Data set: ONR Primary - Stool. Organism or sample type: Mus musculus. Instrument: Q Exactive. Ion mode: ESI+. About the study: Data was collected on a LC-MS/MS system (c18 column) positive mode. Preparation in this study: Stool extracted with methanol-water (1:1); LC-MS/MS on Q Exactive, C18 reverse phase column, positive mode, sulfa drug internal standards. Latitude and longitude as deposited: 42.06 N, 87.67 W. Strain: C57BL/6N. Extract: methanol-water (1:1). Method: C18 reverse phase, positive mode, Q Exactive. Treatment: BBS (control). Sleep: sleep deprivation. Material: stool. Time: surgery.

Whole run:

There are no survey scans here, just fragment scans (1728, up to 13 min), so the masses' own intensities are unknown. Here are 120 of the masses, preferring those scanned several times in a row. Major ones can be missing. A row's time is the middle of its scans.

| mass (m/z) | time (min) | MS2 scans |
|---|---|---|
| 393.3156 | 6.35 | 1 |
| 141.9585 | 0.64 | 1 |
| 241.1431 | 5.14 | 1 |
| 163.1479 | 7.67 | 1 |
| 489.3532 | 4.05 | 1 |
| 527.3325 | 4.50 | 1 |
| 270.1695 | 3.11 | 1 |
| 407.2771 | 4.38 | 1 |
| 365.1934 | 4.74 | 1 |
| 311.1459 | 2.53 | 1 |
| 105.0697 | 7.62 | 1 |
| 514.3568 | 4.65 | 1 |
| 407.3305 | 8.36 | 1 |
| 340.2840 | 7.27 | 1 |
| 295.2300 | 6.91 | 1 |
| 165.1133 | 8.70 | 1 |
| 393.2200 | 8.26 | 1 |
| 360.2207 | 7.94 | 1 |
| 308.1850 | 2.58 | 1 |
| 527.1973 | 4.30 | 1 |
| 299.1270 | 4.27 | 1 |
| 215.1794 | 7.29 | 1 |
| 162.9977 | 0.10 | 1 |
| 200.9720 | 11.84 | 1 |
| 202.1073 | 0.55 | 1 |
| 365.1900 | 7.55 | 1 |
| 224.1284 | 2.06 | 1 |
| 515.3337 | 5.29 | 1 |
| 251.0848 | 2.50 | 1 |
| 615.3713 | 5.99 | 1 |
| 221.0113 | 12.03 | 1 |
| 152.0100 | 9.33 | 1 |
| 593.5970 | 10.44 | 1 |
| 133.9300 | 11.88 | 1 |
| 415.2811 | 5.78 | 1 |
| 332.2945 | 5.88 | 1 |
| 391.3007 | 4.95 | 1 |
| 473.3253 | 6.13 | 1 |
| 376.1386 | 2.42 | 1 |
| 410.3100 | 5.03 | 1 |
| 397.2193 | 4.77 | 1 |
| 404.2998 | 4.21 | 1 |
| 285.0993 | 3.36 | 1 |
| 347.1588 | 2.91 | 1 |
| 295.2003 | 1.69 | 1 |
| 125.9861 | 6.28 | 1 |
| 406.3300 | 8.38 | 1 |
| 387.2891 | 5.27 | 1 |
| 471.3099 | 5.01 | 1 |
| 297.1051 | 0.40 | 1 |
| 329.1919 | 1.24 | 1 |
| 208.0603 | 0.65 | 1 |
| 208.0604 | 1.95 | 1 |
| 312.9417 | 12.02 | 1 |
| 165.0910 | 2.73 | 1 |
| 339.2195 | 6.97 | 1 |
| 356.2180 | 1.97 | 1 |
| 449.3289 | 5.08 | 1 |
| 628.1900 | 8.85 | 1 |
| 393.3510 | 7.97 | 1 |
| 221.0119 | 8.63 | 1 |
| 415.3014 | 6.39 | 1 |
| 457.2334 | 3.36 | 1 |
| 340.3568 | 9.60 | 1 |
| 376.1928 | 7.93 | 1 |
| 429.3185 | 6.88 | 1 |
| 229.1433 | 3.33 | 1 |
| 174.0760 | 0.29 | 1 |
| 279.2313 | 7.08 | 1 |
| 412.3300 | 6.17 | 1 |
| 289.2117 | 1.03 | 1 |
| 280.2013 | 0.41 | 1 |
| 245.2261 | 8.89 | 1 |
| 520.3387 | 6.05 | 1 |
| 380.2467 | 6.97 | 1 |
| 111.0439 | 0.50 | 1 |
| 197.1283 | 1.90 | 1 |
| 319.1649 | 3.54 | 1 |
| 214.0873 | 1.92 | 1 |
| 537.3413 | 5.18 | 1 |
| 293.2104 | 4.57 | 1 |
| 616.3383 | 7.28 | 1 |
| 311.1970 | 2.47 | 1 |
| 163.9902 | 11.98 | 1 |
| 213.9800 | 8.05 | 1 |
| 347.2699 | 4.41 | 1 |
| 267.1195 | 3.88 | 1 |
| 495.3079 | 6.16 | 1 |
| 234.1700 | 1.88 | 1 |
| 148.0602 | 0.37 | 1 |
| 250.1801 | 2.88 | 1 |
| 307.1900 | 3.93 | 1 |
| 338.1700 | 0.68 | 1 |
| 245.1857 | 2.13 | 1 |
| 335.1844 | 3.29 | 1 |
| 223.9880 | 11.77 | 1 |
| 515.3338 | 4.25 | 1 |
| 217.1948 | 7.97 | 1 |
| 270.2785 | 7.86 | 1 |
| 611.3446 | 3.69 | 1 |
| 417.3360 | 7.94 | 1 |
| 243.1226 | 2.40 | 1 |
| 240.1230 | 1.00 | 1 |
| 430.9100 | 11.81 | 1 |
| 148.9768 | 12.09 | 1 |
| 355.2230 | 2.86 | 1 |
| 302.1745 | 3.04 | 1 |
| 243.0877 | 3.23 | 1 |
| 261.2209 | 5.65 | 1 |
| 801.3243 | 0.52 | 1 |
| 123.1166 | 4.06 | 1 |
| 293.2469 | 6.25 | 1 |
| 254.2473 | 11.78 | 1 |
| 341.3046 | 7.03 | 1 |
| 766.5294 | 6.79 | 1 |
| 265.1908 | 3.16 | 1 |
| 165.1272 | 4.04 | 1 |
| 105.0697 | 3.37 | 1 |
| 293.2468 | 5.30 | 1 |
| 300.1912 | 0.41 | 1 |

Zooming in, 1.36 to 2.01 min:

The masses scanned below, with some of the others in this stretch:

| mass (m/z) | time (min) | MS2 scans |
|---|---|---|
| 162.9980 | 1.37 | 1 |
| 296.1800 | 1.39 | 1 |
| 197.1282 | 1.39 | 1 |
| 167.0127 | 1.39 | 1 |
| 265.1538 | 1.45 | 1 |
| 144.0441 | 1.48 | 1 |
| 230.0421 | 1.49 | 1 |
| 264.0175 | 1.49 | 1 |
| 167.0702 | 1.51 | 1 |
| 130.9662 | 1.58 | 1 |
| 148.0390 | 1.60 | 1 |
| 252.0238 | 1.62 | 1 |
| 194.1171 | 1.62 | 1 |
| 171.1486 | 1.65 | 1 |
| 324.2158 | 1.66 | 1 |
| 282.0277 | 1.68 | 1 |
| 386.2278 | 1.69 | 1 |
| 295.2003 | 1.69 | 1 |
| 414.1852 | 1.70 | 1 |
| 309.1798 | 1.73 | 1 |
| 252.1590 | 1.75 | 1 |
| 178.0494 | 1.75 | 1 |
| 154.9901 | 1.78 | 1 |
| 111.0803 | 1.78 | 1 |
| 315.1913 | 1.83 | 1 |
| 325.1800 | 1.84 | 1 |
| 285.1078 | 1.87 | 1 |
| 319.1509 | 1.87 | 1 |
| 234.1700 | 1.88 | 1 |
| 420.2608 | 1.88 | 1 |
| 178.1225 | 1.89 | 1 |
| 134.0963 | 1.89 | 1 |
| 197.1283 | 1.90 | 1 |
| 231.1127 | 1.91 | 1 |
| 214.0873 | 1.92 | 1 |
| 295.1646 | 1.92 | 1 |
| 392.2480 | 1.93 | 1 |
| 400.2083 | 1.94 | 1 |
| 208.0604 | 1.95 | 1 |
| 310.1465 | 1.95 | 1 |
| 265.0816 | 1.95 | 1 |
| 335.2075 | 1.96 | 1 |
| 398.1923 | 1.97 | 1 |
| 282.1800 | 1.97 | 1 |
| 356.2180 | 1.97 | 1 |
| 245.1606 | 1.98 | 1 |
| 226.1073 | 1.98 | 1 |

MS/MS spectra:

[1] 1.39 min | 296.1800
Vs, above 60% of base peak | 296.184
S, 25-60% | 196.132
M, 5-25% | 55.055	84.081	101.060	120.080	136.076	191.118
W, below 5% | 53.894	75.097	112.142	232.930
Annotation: By mass alone: 136.076 C8H10NO+, 120.080 C8H10N+, 101.060 C5H9O2+, 84.081 C5H10N+, 55.055 C4H7+. Often a marker: 136.076 (tyrosine immonium), 120.080 (phenylalanine immonium), 84.081 (lysine or pipecolate immonium); isomers are possible. No formula scored well. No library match.

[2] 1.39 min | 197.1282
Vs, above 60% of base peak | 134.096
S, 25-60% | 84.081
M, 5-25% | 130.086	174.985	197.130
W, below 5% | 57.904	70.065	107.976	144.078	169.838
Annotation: Likely alpha-Amino-1H-pyrrole-1-hexanoic acid, NC(CCCCn1cccc1)C(=O)O (C10H16N2O2, [M+H]+). Class: Carboxylic acids and derivatives.
Possible structures for C10H16N2O2 [M+H]+ (probability):
  alpha-Amino-1H-pyrrole-1-hexanoic acid, NC(CCCCn1cccc1)C(=O)O (0.71)
  not listed (0.29)

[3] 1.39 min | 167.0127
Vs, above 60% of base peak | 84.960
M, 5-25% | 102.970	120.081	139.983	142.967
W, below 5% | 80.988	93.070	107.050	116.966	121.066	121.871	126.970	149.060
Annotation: Likely calcium adduct ion: CaC5H7N2O2+.

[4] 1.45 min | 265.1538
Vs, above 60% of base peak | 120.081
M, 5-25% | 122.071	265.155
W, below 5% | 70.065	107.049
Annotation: [M+H]+ of C14H20N2O3; probably Phenylalanylvaline, CC(C)C(NC(=O)C(N)Cc1ccccc1)C(=O)O or a near isomer. Class: Carboxylic acids and derivatives. This scan alone may not settle the call.

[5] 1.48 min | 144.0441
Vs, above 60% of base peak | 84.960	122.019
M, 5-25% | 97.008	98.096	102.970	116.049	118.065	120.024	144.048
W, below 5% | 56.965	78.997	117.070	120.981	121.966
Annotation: Ion formula probably C9H6NO+. This scan alone may not settle the call. Much of the strong signal is not assigned to this ion.

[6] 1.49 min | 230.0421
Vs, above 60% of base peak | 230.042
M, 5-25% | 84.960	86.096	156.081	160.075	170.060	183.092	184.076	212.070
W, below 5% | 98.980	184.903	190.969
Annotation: No formula scored well. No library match.

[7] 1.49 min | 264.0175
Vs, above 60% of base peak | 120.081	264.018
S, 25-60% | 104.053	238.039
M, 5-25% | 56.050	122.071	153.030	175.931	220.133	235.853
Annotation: By mass alone: 56.050 C3H6N+. No formula scored well. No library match.

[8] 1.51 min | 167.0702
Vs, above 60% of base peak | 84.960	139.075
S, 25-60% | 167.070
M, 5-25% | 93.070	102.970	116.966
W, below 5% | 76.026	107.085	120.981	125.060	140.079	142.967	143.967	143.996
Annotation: Neutral losses: CO to 139.075. Ion formula probably C9H11O3+. Much of the strong signal is not assigned to this ion.

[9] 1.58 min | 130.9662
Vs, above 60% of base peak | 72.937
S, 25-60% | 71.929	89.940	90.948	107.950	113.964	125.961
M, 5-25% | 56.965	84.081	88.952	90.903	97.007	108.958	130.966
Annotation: Likely inorganic or metal-containing ion.

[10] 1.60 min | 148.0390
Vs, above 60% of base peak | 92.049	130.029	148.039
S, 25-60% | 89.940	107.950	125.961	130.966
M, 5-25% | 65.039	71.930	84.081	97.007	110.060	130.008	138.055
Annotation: Neutral losses: H2O to 130.029. Ion formula C8H6NO2+; adduct and structure open.

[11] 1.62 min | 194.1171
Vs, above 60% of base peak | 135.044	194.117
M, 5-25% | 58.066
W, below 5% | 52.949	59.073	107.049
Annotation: Neutral losses: C3H9N to 135.044. Assigned product ions: 135.044 C8H7O2+, 58.066 C3H8N+. Likely formula C11H16NO2 ([M]+, ion C11H16NO2+).
Possible structures for C11H16NO2 [M]+ (probability):
  (4-carboxyphenyl)methyl-trimethylazanium, C[N+](C)(C)Cc1ccc(C(=O)O)cc1 (0.50)
  (3-carboxyphenyl)methyl-trimethylazanium, C[N+](C)(C)Cc1cccc(C(=O)O)c1 (0.06)
  not listed (0.44)

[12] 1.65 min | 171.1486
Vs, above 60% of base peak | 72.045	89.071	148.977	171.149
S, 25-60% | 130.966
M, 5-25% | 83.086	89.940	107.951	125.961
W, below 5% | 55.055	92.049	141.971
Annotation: Tentatively 3-Cyclohexyl-1,1-dimethylurea, CN(C)C(=O)NC1CCCCC1 (C9H18N2O, [M+H]+).
Possible structures for C9H18N2O [M+H]+ (probability):
  3-Cyclohexyl-1,1-dimethylurea, CN(C)C(=O)NC1CCCCC1 (0.60)
  not listed (0.40)

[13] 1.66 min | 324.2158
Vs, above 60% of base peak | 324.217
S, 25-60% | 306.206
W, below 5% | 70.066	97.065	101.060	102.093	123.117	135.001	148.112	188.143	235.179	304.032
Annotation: Assigned product ions: 306.206 C18H28NO3+, 148.112 C10H14N+, 123.117 C9H15+, 101.060 C5H9O2+, 97.065 C6H9O+, 70.066 C4H8N+. Ion formula C18H30NO4+; adduct and structure open.

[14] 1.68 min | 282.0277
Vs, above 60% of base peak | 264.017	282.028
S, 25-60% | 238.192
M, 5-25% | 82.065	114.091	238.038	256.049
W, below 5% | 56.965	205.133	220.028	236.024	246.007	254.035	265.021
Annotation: Neutral losses: H2O to 264.017, CO2 to 238.038. By mass alone: 114.091 C6H12NO+, 82.065 C5H8N+. Tentative formulas, best first: C8H12NO8S+, score 0.71. The first would be C8H11NO8S as [M+H]+. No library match.

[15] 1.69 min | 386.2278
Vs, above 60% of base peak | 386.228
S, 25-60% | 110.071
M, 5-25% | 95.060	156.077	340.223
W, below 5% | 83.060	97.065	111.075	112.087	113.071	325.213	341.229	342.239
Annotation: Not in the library, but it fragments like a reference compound (CCCCCC(C)NC(Cc1cnc[nH]1)C(=O)O) offset by +132.0423 = +C5H8O4. (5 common, 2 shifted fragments) Ion C18H32N3O6+, neutral C18H31N3O6.

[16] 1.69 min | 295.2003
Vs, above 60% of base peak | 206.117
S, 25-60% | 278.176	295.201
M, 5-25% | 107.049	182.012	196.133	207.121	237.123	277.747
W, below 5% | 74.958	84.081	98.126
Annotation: Ion formula C16H27N2O3+; adduct and structure open. This scan alone may not settle the call.

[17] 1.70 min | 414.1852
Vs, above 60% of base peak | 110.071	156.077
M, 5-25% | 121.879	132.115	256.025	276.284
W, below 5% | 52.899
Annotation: Ion formula probably C18H28N3O8+. This scan alone may not settle the call.
Possible structures for C18H27N3O8 [M+H]+ (probability):
  CC(C)OC(=O)CC(O)(CC(=O)NC(Cc1cnc[nH]1)C(=O)O)C(=O)OC(C)C (in silico) (0.09)
  CC(C)OC(=O)CC(O)(CC(=O)OC(C)C)C(=O)NC(Cc1cnc[nH]1)C(=O)O (in silico) (0.04)
  not listed (0.87)

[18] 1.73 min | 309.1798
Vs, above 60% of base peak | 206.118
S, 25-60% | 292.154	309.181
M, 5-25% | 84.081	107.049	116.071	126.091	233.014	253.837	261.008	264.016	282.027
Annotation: Neutral losses: NH3 to 292.154. Ion formula C16H25N2O4+; adduct and structure open. This scan alone may not settle the call.
Possible structures for C16H24N2O4 [M+H]+ (probability):
  NCCCN(CCCC(=O)O)C(=O)CCc1ccc(O)cc1 (in silico) (0.12)
  not listed (0.88)

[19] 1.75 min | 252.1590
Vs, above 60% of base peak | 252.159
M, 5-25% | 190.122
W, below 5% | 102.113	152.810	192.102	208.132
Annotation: Assigned product ions: 192.102 C11H14NO2+, 190.122 C12H16NO+. Ion formula C14H22NO3+; adduct and structure open.
Possible structures for C14H21NO3 [M+H]+ (probability):
  2-hydroxyethyl N-(4-pentylphenyl)carbamate, CCCCCc1ccc(NC(=O)OCCO)cc1 (0.12)
  1-[4-[bis(2-hydroxyethyl)amino]phenyl]butan-1-one, CCCC(=O)c1ccc(N(CCO)CCO)cc1 (0.09)
  not listed (0.79)

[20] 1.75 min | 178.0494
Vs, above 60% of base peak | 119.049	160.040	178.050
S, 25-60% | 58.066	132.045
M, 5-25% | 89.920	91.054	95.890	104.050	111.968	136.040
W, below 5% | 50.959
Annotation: Ion formula C9H8NO3+; adduct and structure open.

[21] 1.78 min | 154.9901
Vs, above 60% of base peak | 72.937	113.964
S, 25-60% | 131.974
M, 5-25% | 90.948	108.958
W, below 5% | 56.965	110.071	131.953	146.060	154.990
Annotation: Likely inorganic or metal-containing ion.

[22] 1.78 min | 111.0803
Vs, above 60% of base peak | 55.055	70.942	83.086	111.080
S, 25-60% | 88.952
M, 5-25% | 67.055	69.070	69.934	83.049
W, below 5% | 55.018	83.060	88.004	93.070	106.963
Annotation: Neutral losses: CO to 83.086, C2H4 to 83.049. Ion formula C7H11O+; adduct and structure open.

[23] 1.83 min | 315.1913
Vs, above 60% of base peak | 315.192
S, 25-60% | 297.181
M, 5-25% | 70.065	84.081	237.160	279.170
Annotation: Ion formula probably C15H27N2O5+.

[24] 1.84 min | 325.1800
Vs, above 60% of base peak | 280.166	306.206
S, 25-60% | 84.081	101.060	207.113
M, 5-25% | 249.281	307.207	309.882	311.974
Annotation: By mass alone: 101.060 C5H9O2+, 84.081 C5H10N+. Often a marker: 84.081 (lysine or pipecolate immonium); isomers are possible. No formula scored well. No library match.

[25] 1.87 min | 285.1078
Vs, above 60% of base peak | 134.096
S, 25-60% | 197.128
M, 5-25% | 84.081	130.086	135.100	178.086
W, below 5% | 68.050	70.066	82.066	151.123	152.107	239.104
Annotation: Assigned product ions: 197.128 C10H17N2O2+, 134.096 C9H12N+, 84.081 C5H10N+. Formula only (level 4): C12H16N2O6, [M+H]+.

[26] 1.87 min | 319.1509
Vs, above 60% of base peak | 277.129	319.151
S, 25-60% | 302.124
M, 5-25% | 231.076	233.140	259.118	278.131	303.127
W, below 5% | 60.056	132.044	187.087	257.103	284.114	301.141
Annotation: Assigned ions: 302.124 C14H16N5O3+, 277.129 C13H17N4O3+, 259.118 C13H15N4O2+, 231.076 C12H11N2O3+. Ion formula probably C14H19N6O3+.

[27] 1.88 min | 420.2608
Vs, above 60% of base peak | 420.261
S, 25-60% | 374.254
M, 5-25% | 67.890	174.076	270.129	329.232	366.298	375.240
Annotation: Neutral losses: CH3NO to 375.240. No formula scored well. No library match.

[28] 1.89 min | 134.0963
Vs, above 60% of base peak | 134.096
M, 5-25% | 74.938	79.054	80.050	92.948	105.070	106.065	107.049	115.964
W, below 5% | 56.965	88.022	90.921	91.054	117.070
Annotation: Neutral losses: NH3 to 117.070, C2H4 to 106.065. Ion formula C9H12N+; adduct and structure open. Possibly formed in the source.

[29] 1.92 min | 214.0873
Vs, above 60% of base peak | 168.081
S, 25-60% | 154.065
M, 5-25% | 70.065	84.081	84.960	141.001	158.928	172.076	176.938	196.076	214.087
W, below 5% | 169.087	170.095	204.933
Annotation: Peaks explained: 196.076 C13H10NO+, 168.081 C12H10N+, 154.065 C11H8N+. Likely formula C13H11NO2 ([M+H]+, ion C13H12NO2+).

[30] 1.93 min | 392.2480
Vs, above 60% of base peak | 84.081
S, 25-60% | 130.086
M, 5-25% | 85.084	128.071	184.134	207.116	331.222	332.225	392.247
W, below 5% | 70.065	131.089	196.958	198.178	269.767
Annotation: By mass alone: 130.086 C6H12NO2+, 128.071 C6H10NO2+, 84.081 C5H10N+. Often a marker: 84.081 (lysine or pipecolate immonium); isomers are possible. No formula scored well. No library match.

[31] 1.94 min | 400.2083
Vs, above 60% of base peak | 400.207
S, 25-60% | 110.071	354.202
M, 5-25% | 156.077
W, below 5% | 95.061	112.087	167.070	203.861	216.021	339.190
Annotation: Ion formula probably C18H30N3O7+. This scan alone may not settle the call.
Possible structures for C18H29N3O7 [M+H]+ (probability):
  O=C(CCCCCCCC(=O)OCC(O)CO)NC(Cc1cnc[nH]1)C(=O)O (in silico) (0.08)
  CCC(CO)(CO)COC(=O)CCCCC(=O)NC(Cc1cnc[nH]1)C(=O)O (in silico) (0.03)
  not listed (0.89)

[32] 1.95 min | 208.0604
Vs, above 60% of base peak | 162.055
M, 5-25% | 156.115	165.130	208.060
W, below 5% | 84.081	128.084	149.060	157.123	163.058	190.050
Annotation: Neutral losses: CH2O2 to 162.055. Likely formula C10H9NO4 ([M+H]+, ion C10H10NO4+).

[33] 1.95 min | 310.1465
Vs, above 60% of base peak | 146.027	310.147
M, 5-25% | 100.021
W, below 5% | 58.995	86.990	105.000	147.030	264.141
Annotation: Ion formula probably C16H24NO3S+. This scan alone may not settle the call.

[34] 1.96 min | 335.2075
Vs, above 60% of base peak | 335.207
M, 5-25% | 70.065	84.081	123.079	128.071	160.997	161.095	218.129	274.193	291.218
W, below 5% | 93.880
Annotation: Neutral losses: CO2 to 291.218. Likely formula C17H26N4O3 ([M+H]+, ion C17H27N4O3+). This scan alone may not settle the call.

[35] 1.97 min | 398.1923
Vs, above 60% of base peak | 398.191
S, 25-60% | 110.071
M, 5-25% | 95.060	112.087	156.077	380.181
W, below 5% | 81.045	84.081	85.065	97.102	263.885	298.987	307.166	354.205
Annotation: Likely formula C18H27N3O7 ([M+H]+, ion C18H28N3O7+). This scan alone may not settle the call.

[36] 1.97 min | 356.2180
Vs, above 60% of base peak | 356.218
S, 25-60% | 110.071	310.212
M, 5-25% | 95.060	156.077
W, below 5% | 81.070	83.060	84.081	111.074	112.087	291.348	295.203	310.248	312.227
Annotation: Neutral losses: CH2O2 to 310.212. Fragments: 310.212 C16H28N3O3+, 110.071 C5H8N3+. Likely formula C17H29N3O5 ([M+H]+, ion C17H30N3O5+). Class: Carboxylic acids and derivatives.

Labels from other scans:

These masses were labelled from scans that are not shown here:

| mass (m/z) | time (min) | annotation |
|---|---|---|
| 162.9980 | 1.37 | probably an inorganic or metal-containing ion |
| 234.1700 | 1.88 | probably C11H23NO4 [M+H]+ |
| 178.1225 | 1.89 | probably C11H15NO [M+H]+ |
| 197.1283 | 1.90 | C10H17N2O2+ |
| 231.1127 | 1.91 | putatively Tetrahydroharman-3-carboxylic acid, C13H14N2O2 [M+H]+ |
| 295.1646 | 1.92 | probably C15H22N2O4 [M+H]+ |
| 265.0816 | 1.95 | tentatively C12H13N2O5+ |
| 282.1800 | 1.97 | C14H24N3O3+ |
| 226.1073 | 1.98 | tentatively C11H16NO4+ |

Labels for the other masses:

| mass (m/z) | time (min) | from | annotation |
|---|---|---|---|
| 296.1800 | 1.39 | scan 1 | no label |
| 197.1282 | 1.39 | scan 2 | likely alpha-Amino-1H-pyrrole-1-hexanoic acid, C10H16N2O2 [M+H]+ |
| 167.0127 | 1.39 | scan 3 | probably a calcium adduct ion |
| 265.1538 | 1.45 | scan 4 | likely Phenylalanylvaline or an isomer, C14H20N2O3 [M+H]+ |
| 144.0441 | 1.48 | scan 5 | tentatively C9H6NO+ (the spectrum may be mixed) |
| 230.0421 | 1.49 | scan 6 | no label |
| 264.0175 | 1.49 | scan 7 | no label |
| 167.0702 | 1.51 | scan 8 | tentatively C9H11O3+ (the spectrum may be mixed) |
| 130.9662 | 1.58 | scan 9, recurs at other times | probably an inorganic or metal-containing ion (perhaps background, or a peak's tail) |
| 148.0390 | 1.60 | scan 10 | probably C8H6NO2+ |
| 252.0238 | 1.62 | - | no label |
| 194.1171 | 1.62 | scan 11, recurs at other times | probably C11H16NO2 [M]+ (perhaps background, or a peak's tail) |
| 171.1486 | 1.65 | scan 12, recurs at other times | tentatively 3-Cyclohexyl-1,1-dimethylurea, C9H18N2O [M+H]+ (perhaps background, or a peak's tail) |
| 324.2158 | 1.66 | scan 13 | C18H30NO4+ |
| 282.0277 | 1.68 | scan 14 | no label |
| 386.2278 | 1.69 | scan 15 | C18H32N3O6+ |
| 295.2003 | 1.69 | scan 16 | probably C16H27N2O3+ |
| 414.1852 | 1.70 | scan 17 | tentatively C18H28N3O8+ |
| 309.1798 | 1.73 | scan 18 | probably C16H25N2O4+ |
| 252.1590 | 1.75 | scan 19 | C14H22NO3+ |
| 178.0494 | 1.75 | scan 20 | C9H8NO3+ |
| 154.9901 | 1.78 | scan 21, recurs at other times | probably an inorganic or metal-containing ion (perhaps background, or a peak's tail) |
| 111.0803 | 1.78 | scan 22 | C7H11O+ |
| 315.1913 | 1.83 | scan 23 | tentatively C15H27N2O5+ |
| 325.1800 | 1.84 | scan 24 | no label |
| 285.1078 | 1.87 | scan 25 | probably C12H16N2O6 [M+H]+ |
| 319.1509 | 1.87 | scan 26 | tentatively C14H19N6O3+ |
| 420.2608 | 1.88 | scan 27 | no label |
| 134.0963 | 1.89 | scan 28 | probably C9H12N+ |
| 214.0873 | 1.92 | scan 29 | probably C13H11NO2 [M+H]+ |
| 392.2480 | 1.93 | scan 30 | no label |
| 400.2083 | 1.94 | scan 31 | tentatively C18H30N3O7+ |
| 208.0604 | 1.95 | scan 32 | probably C10H9NO4 [M+H]+ |
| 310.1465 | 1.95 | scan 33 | tentatively C16H24NO3S+ |
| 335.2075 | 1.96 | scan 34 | probably C17H26N4O3 [M+H]+ |
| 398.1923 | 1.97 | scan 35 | probably C18H27N3O7 [M+H]+ |
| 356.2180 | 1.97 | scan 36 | probably C17H29N3O5 [M+H]+ |
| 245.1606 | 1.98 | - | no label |